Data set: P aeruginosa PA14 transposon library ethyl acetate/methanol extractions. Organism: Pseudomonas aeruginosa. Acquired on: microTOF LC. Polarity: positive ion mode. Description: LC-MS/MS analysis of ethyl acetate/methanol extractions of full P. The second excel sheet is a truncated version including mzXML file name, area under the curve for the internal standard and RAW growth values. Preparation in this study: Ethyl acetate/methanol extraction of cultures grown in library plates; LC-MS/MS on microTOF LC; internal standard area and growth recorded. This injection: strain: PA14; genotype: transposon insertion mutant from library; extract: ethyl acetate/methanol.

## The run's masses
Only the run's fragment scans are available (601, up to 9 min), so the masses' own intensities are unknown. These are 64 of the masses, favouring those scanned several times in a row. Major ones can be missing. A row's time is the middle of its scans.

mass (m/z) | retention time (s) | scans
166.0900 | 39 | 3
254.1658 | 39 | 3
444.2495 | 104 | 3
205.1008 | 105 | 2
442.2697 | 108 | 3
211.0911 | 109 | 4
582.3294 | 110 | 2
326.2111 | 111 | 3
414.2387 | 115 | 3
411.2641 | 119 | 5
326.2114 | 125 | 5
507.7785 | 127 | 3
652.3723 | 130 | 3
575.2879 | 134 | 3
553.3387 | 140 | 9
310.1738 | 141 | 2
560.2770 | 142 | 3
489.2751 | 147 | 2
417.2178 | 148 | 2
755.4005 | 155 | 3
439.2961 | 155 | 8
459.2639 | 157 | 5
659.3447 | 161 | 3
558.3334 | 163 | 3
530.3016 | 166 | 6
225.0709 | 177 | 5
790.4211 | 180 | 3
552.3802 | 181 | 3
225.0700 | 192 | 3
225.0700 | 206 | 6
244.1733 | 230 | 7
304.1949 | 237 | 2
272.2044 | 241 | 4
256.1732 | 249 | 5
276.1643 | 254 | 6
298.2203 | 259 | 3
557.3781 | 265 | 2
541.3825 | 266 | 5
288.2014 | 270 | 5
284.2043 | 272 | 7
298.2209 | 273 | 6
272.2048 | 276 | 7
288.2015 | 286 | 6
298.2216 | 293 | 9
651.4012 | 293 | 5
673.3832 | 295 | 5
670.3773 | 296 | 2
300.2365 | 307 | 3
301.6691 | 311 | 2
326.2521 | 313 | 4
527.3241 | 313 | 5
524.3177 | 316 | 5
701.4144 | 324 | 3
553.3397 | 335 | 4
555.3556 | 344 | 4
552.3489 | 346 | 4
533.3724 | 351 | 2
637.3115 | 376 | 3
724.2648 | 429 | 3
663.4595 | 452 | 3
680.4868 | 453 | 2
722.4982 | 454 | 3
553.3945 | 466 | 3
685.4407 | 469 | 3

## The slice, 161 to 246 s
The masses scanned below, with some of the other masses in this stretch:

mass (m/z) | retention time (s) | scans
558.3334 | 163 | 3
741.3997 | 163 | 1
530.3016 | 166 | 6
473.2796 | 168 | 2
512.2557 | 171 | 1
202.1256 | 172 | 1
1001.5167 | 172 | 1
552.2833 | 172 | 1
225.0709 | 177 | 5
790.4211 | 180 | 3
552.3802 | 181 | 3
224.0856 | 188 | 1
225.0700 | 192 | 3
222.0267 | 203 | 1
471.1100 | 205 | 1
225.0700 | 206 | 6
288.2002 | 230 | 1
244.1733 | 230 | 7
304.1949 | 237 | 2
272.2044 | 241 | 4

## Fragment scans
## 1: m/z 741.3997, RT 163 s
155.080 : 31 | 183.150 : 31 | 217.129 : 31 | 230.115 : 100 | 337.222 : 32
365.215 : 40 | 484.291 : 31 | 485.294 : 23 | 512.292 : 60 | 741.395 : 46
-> Likely formula C36H52N8O9 ([M+H]+, ion C36H53N8O9+). This scan alone may not settle the call. Estimated probability 0.78.
Annotated peaks:
  m/z 741.395 C36H53N8O9+ (precursor)
  m/z 217.129 C8H17N4O3+
  m/z 183.150 C10H19N2O+
Possible structures for C36H52N8O9 [M+H]+ (probability):
  CCC(C)C(NC(=O)C1CCCN1C(=O)CNC(=O)C1CCCN1C(=O)C(N)Cc1ccccc1)C(=O)N1CCCC1C(=O)NC(CC(N)=O)C(=O)O: 39%
  none of these: 61%

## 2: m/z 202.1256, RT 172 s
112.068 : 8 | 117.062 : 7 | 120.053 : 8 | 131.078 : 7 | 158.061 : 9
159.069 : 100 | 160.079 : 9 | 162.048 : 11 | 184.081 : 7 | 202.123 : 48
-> Tentative composition C13H16NO+. Estimated probability 0.72. Class: Quinolines and derivatives.
Annotated peaks:
  m/z 202.123 C13H16NO+ (precursor)
  m/z 158.061 C10H8NO+ (C3H8 lost)
Possible structures for C13H15NO [M+H]+ (probability):
  2-butyl-1H-quinolin-4-one, CCCCc1cc(=O)c2ccccc2[nH]1: 11%
  2-(2-methylpropyl)-1H-quinolin-4-one, CC(C)Cc1cc(=O)c2ccccc2[nH]1: 7%
  none of these: 82%

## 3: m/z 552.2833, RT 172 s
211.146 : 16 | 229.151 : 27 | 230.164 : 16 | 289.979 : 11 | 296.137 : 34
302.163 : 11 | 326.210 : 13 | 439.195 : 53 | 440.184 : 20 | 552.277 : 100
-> Likely formula C27H39N5O6 ([M+Na]+, ion C27H39N5NaO6+). This scan alone may not settle the call. Estimated probability 0.79.
Annotated peaks:
  m/z 552.277 C27H39N5NaO6+ (precursor)
  m/z 229.151 C9H22N2NaO3+
Possible structures for C27H39N5O6 [M+Na]+ (probability):
  CC(C)CC(NC(=O)C1CCCN1C(=O)C(Cc1ccccc1)NC(=O)C1CCCN1C(=O)CN)C(=O)O: 4%
  CCC(C)C(NC(=O)C1CCCN1C(=O)C(Cc1ccccc1)NC(=O)C1CCCN1C(=O)CN)C(=O)O: 4%
  CCC(C)C(NC(=O)C1CCCN1C(=O)C(Cc1ccccc1)NC(=O)CNC(=O)C1CCCN1)C(=O)O (in silico): 4%
  none of these: 88%

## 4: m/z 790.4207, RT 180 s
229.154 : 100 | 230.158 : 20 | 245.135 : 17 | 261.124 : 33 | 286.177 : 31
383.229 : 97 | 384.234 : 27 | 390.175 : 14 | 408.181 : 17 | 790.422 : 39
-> Likely formula C41H55N7O9 ([M+H]+, ion C41H56N7O9+). This scan alone may not settle the call. Estimated probability 0.78.
Annotated peaks:
  m/z 790.422 C41H56N7O9+ (precursor)
  m/z 261.124 C14H17N2O3+
  m/z 229.154 C11H21N2O3+
Possible structures for C41H55N7O9 [M+H]+ (probability):
  CCC(C)C(NC(=O)C1CCCN1C(=O)CNC(=O)C1CCCN1C(=O)C(Cc1ccccc1)NC(=O)C1CCCN1C(=O)C(N)Cc1ccc(O)cc1)C(=O)O: 44%
  none of these: 56%

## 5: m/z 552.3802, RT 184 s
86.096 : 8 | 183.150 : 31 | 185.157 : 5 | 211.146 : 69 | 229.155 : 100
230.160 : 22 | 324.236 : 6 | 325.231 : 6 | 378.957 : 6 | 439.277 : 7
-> Likely formula C28H49N5O6 ([M+H]+, ion C28H50N5O6+). Estimated probability 0.76.
Annotated peaks:
  m/z 439.277 C23H39N2O6+
  m/z 325.231 C14H33N2O6+
  m/z 229.155 C11H21N2O3+
  m/z 183.150 C10H19N2O+
  m/z 86.096 C5H12N+
Possible structures for C28H49N5O6 [M+H]+ (probability):
  CC(C)CC(N)C(=O)N1CCCC1C(=O)NC(CC(C)C)C(=O)N1CCCC1C(=O)NC(CC(C)C)C(=O)O: 15%
  CCC(C)C(N)C(=O)N1CCCC1C(=O)NC(C(=O)N1CCCC1C(=O)NC(C(=O)O)C(C)CC)C(C)CC (in silico): 3%
  none of these: 82%

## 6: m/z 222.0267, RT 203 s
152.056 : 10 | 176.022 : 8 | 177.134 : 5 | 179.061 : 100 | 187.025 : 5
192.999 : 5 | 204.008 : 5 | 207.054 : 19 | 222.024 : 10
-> Probably not a sample metabolite as such: calcium adduct ion, CaC9H12NOS+. Estimated probability 0.51.

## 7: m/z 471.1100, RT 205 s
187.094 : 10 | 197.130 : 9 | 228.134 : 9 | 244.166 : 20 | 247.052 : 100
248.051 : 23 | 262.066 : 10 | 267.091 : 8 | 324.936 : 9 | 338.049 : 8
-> Tentative composition C26H16N4NaO4+. This scan alone may not settle the call. Estimated probability 0.77.

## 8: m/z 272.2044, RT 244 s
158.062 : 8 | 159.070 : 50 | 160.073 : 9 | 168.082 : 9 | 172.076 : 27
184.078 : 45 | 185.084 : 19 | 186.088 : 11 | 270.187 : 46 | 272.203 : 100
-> Tentative composition C18H26NO+. This scan alone may not settle the call.

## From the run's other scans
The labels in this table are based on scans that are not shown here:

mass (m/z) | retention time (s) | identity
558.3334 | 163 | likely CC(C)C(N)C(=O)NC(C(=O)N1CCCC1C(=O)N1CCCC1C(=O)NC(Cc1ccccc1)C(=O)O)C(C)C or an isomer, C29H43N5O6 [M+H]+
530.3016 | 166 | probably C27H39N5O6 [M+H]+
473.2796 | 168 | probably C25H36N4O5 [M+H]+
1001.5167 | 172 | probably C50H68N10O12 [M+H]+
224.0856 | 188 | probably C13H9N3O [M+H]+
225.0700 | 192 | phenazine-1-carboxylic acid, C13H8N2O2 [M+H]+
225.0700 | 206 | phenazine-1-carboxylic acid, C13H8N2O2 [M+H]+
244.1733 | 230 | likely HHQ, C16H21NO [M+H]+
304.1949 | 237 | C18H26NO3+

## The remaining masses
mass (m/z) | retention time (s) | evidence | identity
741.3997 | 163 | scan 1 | probably C36H52N8O9 [M+H]+
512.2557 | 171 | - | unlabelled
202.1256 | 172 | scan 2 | tentatively C13H16NO+
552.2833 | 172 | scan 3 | probably C27H39N5O6 [M+Na]+
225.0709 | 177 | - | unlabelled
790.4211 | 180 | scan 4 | probably C41H55N7O9 [M+H]+
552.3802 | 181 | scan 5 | probably C28H49N5O6 [M+H]+
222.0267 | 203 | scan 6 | probably a calcium adduct ion
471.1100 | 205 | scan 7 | tentatively C26H16N4NaO4+
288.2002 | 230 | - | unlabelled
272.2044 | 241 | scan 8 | tentatively C18H26NO+